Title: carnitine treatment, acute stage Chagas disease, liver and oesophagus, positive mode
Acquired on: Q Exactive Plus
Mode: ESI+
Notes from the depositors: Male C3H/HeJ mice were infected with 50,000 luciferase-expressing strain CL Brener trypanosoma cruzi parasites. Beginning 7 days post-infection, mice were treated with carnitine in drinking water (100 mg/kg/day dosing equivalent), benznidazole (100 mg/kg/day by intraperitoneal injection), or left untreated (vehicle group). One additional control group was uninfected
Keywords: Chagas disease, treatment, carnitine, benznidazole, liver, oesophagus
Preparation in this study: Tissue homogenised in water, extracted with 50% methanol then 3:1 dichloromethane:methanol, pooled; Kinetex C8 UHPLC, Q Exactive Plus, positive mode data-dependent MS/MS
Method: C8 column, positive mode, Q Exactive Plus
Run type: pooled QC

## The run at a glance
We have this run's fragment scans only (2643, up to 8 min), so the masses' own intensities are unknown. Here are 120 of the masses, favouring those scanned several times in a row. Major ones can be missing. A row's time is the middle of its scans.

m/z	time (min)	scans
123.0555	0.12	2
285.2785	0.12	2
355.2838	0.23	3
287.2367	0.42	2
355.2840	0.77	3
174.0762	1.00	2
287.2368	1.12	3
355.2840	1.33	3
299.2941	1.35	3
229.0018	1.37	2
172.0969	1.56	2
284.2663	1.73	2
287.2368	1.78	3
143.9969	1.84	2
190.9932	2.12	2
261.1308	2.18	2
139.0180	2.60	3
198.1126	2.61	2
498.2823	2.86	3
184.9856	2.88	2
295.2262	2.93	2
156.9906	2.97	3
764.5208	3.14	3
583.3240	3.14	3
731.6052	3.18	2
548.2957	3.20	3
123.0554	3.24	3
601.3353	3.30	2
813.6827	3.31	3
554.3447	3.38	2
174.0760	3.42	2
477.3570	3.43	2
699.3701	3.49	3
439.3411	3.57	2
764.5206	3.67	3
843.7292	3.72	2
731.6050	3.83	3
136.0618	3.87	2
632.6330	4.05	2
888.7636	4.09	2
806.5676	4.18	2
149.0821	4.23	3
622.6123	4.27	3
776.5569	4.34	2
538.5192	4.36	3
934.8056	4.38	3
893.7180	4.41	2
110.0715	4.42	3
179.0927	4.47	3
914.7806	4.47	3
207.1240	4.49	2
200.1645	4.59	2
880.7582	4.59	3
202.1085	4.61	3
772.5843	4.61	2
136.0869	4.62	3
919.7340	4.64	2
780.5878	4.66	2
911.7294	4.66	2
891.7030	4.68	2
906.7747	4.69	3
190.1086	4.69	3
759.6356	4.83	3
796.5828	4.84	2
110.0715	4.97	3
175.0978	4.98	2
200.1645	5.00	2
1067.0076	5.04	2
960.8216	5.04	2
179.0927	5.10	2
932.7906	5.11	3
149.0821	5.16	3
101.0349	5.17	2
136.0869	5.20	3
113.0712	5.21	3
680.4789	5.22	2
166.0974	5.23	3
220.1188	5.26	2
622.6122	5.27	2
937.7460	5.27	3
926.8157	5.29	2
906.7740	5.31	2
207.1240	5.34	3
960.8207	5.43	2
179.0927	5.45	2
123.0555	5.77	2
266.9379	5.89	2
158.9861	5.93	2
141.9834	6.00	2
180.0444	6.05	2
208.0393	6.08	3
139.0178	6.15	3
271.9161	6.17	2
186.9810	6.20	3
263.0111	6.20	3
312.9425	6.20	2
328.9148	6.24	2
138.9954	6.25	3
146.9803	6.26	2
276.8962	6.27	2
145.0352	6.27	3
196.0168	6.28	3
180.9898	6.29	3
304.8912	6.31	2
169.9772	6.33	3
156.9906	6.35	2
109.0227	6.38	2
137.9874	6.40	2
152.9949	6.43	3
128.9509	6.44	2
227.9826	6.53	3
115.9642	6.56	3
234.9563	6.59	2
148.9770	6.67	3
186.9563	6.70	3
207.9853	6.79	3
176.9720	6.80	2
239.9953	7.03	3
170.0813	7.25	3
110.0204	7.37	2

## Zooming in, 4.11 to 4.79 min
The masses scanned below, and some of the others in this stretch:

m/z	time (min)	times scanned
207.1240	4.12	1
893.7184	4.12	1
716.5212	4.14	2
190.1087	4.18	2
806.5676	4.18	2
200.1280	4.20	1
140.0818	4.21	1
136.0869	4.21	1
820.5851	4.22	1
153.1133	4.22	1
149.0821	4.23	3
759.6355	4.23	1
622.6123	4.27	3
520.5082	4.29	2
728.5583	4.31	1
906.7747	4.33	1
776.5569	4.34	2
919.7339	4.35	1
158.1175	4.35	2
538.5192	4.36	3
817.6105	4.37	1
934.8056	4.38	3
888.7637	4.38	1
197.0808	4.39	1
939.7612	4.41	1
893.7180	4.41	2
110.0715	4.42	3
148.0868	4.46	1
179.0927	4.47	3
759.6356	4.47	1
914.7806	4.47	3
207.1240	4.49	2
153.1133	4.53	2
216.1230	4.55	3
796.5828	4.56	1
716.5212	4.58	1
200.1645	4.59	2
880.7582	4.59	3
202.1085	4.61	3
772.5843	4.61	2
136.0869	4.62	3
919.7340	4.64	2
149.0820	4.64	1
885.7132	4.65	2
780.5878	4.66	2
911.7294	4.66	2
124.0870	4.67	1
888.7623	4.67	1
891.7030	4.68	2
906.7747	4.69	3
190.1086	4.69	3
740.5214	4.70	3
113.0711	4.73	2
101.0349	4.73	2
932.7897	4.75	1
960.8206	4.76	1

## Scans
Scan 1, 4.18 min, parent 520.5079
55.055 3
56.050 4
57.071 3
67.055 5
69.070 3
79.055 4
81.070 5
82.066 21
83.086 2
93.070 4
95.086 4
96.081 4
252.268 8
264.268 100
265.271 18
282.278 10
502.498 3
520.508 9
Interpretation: The fragments point to ceramide: Cer 18:1;O2/16:0, C34H67NO3, [M+H-H2O]+.
Peak assignments:
520.508 = C34H66NO2+ (precursor)
96.081 = C6H10N+
82.066 = C5H8N+
81.070 = C6H9+
79.055 = C6H7+
67.055 = C5H7+
56.050 = C3H6N+

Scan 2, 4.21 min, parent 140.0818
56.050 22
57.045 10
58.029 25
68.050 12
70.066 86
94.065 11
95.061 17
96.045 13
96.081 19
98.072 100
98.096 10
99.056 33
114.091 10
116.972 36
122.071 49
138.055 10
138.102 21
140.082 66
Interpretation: The ion is C6H10N3O+. Confidence 1.00.
Peak assignments:
140.082 = C6H10N3O+ (precursor)
122.071 = C6H8N3+ (H2O lost)
99.056 = C4H7N2O+ (C2H3N lost)
98.072 = C4H8N3+ (C2H2O lost)
96.045 = C5H6NO+ (CH4N2 lost)
95.061 = C5H7N2+ (CH3NO lost)
70.066 = C4H8N+ (C2H2N2O lost)
68.050 = C4H6N+ (C2H4N2O lost)
58.029 = C2H4NO+ (C4H6N2 lost)
57.045 = C2H5N2+ (C4H5NO lost)
56.050 = C3H6N+ (C3H4N2O lost)

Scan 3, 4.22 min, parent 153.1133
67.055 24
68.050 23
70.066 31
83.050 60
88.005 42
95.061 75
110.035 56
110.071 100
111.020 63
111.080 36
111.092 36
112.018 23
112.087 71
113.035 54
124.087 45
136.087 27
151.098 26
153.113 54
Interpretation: The ion is C7H13N4+. Confidence 0.98.
Peak assignments:
153.113 = C7H13N4+ (precursor)
136.087 = C7H10N3+ (NH3 lost)
124.087 = C6H10N3+ (CH3N lost)
112.087 = C5H10N3+ (C2H3N lost)
111.092 = C6H11N2+ (CH2N2 lost)
110.071 = C5H8N3+ (C2H5N lost)
95.061 = C5H7N2+ (C2H6N2 lost)
70.066 = C4H8N+ (C3H5N3 lost)
68.050 = C4H6N+ (C3H7N3 lost)
67.055 = C5H7+ (C2H6N4 lost)

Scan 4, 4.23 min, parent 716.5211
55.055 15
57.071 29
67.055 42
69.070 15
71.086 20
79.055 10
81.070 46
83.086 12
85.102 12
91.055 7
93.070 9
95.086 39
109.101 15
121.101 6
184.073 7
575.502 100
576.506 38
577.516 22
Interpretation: The ion is C39H75NO8P+. Confidence 1.00. Likely class: Glycerophospholipids.
Peak assignments:
184.073 = C5H15NO4P+
121.101 = C9H13+
109.101 = C8H13+
95.086 = C7H11+
93.070 = C7H9+
91.055 = C7H7+
85.102 = C6H13+
83.086 = C6H11+
81.070 = C6H9+
79.055 = C6H7+
71.086 = C5H11+
69.070 = C5H9+
67.055 = C5H7+
57.071 = C4H9+
55.055 = C4H7+

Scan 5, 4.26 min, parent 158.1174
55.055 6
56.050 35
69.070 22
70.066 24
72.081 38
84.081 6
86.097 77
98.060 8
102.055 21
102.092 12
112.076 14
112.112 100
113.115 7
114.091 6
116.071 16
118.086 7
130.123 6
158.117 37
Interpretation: Likely formula C8H15NO2 ([M+H]+, ion C8H16NO2+). Confidence 0.86.
Structure candidates for C8H15NO2 [M+H]+, most likely first:
2-(ethenylamino)-4-methylpentanoic acid, C=CNC(CC(C)C)C(=O)O 0.13
2-methyl-4-(2-methylpropyl)-1,3-oxazolidin-5-one, CC(C)CC1NC(C)OC1=O 0.04
none of these 0.83
Peak assignments:
158.117 = C8H16NO2+ (precursor)
130.123 = C7H16NO+ (CO lost)
118.086 = C5H12NO2+ (C3H4 lost)
116.071 = C5H10NO2+ (C3H6 lost)
114.091 = C6H12NO+ (C2H4O lost)
112.112 = C7H14N+ (CH2O2 lost)
112.076 = C6H10NO+ (C2H6O lost)
102.092 = C5H12NO+ (C3H4O lost)
102.055 = C4H8NO2+ (C4H8 lost)
98.060 = C5H8NO+ (C3H8O lost)
86.097 = C5H12N+ (C3H4O2 lost)
84.081 = C5H10N+ (C3H6O2 lost)
72.081 = C4H10N+ (C4H6O2 lost)
70.066 = C4H8N+ (C4H8O2 lost)
69.070 = C5H9+ (C3H7NO2 lost)
56.050 = C3H6N+
55.055 = C4H7+

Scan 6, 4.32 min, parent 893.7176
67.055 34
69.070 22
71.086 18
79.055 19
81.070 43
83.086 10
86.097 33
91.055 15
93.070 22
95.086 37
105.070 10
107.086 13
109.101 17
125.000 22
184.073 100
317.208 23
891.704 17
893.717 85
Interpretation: Low-mass fragments fit 109.101 C8H13+, 107.086 C8H11+, 105.070 C8H9+, 95.086 C7H11+, 93.070 C7H9+, 91.055 C7H7+, 86.097 C5H12N+, 83.086 C6H11+, 81.070 C6H9+, 79.055 C6H7+, 71.086 C5H11+, 69.070 C5H9+, 67.055 C5H7+.

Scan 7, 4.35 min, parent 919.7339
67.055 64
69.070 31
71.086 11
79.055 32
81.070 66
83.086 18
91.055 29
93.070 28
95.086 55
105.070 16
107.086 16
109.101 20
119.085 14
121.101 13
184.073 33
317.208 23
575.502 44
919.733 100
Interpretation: Low-mass fragments fit 121.101 C9H13+, 119.085 C9H11+, 109.101 C8H13+, 107.086 C8H11+, 105.070 C8H9+, 95.086 C7H11+, 93.070 C7H9+, 91.055 C7H7+, 83.086 C6H11+, 81.070 C6H9+, 79.055 C6H7+, 71.086 C5H11+, 69.070 C5H9+, 67.055 C5H7+.

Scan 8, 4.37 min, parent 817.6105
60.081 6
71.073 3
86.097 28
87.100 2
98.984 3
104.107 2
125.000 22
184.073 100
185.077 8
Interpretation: Low-mass fragments fit 86.097 C5H12N+, 60.081 C3H10N+.

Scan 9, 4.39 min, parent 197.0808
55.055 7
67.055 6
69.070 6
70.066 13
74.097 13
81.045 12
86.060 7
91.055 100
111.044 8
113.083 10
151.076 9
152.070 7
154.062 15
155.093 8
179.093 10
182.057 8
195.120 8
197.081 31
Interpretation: Low-mass fragments fit 111.044 C6H7O2+, 91.055 C7H7+, 86.060 C4H8NO+, 81.045 C4H5N2+, 69.070 C5H9+, 67.055 C5H7+.

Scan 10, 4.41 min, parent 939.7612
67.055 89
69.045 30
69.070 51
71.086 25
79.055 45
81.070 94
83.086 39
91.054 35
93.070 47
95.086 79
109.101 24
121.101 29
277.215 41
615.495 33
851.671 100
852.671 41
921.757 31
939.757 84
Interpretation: Low-mass fragments fit 109.101 C8H13+, 95.086 C7H11+, 93.070 C7H9+, 91.054 C7H7+, 83.086 C6H11+, 81.070 C6H9+, 79.055 C6H7+, 71.086 C5H11+, 69.070 C5H9+, 69.045 C3H5N2+, 67.055 C5H7+.

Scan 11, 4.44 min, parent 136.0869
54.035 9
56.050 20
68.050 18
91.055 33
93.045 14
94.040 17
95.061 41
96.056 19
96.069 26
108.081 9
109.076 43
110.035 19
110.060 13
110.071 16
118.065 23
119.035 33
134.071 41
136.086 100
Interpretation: The ion is C7H10N3+. Confidence 0.98.
Peak assignments:
136.086 = C7H10N3+ (precursor)
110.071 = C5H8N3+ (C2H2 lost)
109.076 = C6H9N2+ (HCN lost)
96.056 = C4H6N3+ (C3H4 lost)
95.061 = C5H7N2+ (C2H3N lost)
94.040 = C4H4N3+ (C3H6 lost)
93.045 = C5H5N2+ (C2H5N lost)
68.050 = C4H6N+ (C3H4N2 lost)
56.050 = C3H6N+ (C4H4N2 lost)
54.035 = C3H4N+ (C4H6N2 lost)

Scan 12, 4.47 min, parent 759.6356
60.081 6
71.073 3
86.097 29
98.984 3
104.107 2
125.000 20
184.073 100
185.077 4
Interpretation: Fragments are those of a sphingomyelin. Mass fits SM 38:1;O2, C43H87N2O6P, as [M+H]+.
Peak assignments:
184.073 = C5H15NO4P+
125.000 = C2H6O4P+
86.097 = C5H12N+
60.081 = C3H10N+

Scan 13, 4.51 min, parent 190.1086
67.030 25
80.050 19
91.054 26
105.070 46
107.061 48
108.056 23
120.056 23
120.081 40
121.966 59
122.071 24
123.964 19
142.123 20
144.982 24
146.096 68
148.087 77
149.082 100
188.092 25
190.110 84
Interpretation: The ion is C9H12N5+. Confidence 0.92.
Peak assignments:
190.110 = C9H12N5+ (precursor)
149.082 = C7H9N4+ (C2H3N lost)
148.087 = C8H10N3+ (CH2N2 lost)
122.071 = C6H8N3+ (C3H4N2 lost)
120.056 = C6H6N3+ (C3H6N2 lost)
108.056 = C5H6N3+ (C4H6N2 lost)
107.061 = C6H7N2+ (C3H5N3 lost)
80.050 = C5H6N+
67.030 = C3H3N2+

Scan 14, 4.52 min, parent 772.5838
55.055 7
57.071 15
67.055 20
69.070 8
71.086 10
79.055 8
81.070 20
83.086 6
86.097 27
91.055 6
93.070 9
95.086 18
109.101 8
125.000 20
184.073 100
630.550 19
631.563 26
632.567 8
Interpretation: The ion is C43H83NO8P+. Confidence 0.99.
Peak assignments:
184.073 = C5H15NO4P+
125.000 = C2H6O4P+
109.101 = C8H13+
95.086 = C7H11+
93.070 = C7H9+
91.055 = C7H7+
86.097 = C5H12N+
83.086 = C6H11+
81.070 = C6H9+
79.055 = C6H7+
71.086 = C5H11+
69.070 = C5H9+
67.055 = C5H7+
57.071 = C4H9+
55.055 = C4H7+

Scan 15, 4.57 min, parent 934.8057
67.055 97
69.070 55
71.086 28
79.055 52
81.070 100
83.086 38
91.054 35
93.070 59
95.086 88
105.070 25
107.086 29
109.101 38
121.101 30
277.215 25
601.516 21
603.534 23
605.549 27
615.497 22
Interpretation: Low-mass fragments fit 121.101 C9H13+, 109.101 C8H13+, 107.086 C8H11+, 105.070 C8H9+, 95.086 C7H11+, 93.070 C7H9+, 91.054 C7H7+, 83.086 C6H11+, 81.070 C6H9+, 79.055 C6H7+, 71.086 C5H11+, 69.070 C5H9+, 67.055 C5H7+.

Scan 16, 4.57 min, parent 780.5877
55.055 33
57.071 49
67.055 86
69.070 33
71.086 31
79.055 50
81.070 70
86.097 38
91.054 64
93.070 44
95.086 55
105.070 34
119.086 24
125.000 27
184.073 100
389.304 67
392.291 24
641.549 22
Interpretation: The ion is C45H83NO7P+. Confidence 0.96.
Peak assignments:
641.549 = C42H73O4+
184.073 = C5H15NO4P+
125.000 = C2H6O4P+
119.086 = C9H11+
105.070 = C8H9+
95.086 = C7H11+
93.070 = C7H9+
91.054 = C7H7+
86.097 = C5H12N+
81.070 = C6H9+
79.055 = C6H7+
71.086 = C5H11+
69.070 = C5H9+
67.055 = C5H7+
57.071 = C4H9+
55.055 = C4H7+

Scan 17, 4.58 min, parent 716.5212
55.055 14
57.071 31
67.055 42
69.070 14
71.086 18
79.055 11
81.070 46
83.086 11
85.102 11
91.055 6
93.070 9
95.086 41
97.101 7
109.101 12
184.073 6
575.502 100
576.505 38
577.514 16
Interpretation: The ion is C39H75NO8P+. Confidence 1.00.
Peak assignments:
184.073 = C5H15NO4P+
109.101 = C8H13+
97.101 = C7H13+
95.086 = C7H11+
93.070 = C7H9+
91.055 = C7H7+
85.102 = C6H13+
83.086 = C6H11+
81.070 = C6H9+
79.055 = C6H7+
71.086 = C5H11+
69.070 = C5H9+
67.055 = C5H7+
57.071 = C4H9+
55.055 = C4H7+

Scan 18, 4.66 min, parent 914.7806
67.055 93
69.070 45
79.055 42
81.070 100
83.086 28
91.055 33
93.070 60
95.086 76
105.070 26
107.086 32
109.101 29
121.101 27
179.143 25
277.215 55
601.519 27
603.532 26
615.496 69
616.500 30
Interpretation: Best ion formula, uncertain: C57H104NO7+. Confidence 0.58.
Peak assignments:
601.519 = C39H69O4+
179.143 = C12H19O+
121.101 = C9H13+
109.101 = C8H13+
107.086 = C8H11+
105.070 = C8H9+
95.086 = C7H11+
93.070 = C7H9+
91.055 = C7H7+
83.086 = C6H11+
81.070 = C6H9+
79.055 = C6H7+
69.070 = C5H9+
67.055 = C5H7+

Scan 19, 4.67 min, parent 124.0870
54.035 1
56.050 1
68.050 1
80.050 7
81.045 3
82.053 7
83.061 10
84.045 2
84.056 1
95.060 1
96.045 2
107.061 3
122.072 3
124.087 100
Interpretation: The ion is C6H10N3+. Confidence 1.00. Likely class: Diazines.
Peak assignments:
124.087 = C6H10N3+ (precursor)
107.061 = C6H7N2+ (NH3 lost)
95.060 = C5H7N2+ (CH3N lost)
83.061 = C4H7N2+ (C2H3N lost)
81.045 = C4H5N2+ (C2H5N lost)
80.050 = C5H6N+ (CH4N2 lost)
68.050 = C4H6N+ (C2H4N2 lost)
56.050 = C3H6N+ (C3H4N2 lost)
54.035 = C3H4N+ (C3H6N2 lost)

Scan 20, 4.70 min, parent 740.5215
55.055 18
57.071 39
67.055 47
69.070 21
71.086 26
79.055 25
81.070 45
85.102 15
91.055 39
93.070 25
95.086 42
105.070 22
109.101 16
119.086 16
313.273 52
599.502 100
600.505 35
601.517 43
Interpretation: Level 3: PE 36:4 | C41H74NO8P | [M+H]+.
Peak assignments:
119.086 = C9H11+
109.101 = C8H13+
105.070 = C8H9+
95.086 = C7H11+
93.070 = C7H9+
91.055 = C7H7+
85.102 = C6H13+
81.070 = C6H9+
79.055 = C6H7+
71.086 = C5H11+
69.070 = C5H9+
67.055 = C5H7+
57.071 = C4H9+
55.055 = C4H7+

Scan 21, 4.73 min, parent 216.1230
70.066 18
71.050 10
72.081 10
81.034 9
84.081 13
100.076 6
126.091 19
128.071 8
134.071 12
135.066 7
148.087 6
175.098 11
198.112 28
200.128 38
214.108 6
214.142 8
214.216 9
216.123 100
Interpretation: The ion is C10H18NO4+. Confidence 0.99.
Peak assignments:
216.123 = C10H18NO4+ (precursor)
198.112 = C10H16NO3+ (H2O lost)
175.098 = C8H15O4+ (C2H3N lost)
135.066 = C5H11O4+ (C5H7N lost)
128.071 = C6H10NO2+ (C4H8O2 lost)
126.091 = C7H12NO+ (C3H6O3 lost)
100.076 = C5H10NO+
84.081 = C5H10N+
81.034 = C5H5O+
72.081 = C4H10N+
71.050 = C4H7O+
70.066 = C4H8N+

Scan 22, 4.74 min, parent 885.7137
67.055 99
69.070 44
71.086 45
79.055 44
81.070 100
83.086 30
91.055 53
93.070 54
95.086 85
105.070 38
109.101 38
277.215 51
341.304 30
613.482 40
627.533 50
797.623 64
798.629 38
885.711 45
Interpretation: Low-mass fragments fit 109.101 C8H13+, 105.070 C8H9+, 95.086 C7H11+, 93.070 C7H9+, 91.055 C7H7+, 83.086 C6H11+, 81.070 C6H9+, 79.055 C6H7+, 71.086 C5H11+, 69.070 C5H9+, 67.055 C5H7+.

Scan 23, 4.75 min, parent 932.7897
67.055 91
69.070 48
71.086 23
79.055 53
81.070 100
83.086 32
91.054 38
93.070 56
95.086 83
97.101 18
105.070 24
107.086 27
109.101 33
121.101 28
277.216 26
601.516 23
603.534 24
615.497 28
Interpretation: Best ion formula, uncertain: C57H106NO8+.
Peak assignments:
603.534 = C39H71O4+
121.101 = C9H13+
109.101 = C8H13+
107.086 = C8H11+
105.070 = C8H9+
97.101 = C7H13+
95.086 = C7H11+
93.070 = C7H9+
91.054 = C7H7+
83.086 = C6H11+
81.070 = C6H9+
79.055 = C6H7+
71.086 = C5H11+
69.070 = C5H9+
67.055 = C5H7+

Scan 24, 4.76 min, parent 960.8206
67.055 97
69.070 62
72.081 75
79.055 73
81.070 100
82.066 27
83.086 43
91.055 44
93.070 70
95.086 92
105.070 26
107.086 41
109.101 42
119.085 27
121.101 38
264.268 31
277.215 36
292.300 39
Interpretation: Low-mass fragments fit 121.101 C9H13+, 119.085 C9H11+, 109.101 C8H13+, 107.086 C8H11+, 105.070 C8H9+, 95.086 C7H11+, 93.070 C7H9+, 91.055 C7H7+, 83.086 C6H11+, 82.066 C5H8N+, 81.070 C6H9+, 79.055 C6H7+, 72.081 C4H10N+, 69.070 C5H9+, 67.055 C5H7+.

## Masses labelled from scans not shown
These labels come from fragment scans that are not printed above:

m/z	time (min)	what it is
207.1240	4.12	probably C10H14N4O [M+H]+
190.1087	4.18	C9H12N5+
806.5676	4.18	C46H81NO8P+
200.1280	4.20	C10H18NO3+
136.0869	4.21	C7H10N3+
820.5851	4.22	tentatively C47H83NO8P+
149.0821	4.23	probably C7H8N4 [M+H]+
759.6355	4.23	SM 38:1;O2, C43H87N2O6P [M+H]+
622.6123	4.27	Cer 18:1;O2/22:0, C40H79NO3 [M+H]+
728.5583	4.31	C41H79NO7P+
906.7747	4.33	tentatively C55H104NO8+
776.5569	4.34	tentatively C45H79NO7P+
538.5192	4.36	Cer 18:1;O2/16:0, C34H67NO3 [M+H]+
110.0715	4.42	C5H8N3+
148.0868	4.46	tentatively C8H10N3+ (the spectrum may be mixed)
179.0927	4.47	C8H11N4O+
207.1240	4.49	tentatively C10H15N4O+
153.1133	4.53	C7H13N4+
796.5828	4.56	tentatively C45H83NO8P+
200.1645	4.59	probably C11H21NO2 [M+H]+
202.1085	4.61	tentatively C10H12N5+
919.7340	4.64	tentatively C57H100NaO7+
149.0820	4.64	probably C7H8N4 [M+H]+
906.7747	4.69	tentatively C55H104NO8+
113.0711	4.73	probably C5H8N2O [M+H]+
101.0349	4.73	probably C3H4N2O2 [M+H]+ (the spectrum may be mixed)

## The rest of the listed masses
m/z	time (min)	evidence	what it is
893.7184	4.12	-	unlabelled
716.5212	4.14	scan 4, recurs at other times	C39H75NO8P+ (perhaps background, or a peak's tail)
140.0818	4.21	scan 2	C6H10N3O+
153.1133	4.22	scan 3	C7H13N4+
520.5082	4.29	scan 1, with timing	probably [M+H-H2O]+ of the molecule that gives 538.5192 (Cer 18:1;O2/16:0)
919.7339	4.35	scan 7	unlabelled
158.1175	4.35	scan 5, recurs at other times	probably C8H15NO2 [M+H]+ (perhaps background, or a peak's tail)
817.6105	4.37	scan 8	unlabelled
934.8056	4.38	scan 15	unlabelled
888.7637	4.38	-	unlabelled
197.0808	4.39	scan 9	unlabelled
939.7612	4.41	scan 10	unlabelled
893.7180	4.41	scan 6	unlabelled
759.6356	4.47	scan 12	SM 38:1;O2, C43H87N2O6P [M+H]+
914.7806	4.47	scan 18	tentatively C57H104NO7+
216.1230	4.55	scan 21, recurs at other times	C10H18NO4+ (perhaps background, or a peak's tail)
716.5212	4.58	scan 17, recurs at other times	C39H75NO8P+ (perhaps background, or a peak's tail)
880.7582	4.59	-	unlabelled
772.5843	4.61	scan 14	C43H83NO8P+
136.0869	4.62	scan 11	C7H10N3+
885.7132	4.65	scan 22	unlabelled
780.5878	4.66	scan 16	C45H83NO7P+
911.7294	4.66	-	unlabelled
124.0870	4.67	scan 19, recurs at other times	C6H10N3+ (perhaps background, or a peak's tail)
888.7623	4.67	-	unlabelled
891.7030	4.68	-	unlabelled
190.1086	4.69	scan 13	C9H12N5+
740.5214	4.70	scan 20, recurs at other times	PE 36:4, C41H74NO8P [M+H]+ (perhaps background, or a peak's tail)
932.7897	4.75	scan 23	tentatively C57H106NO8+
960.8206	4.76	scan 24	unlabelled

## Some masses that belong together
- At 4.36 min, 2 masses probably come from one molecule, Cer 18:1;O2/16:0 (C34H67NO3): 538.5192 [M+H]+ and 520.5082 [M+H-H2O]+.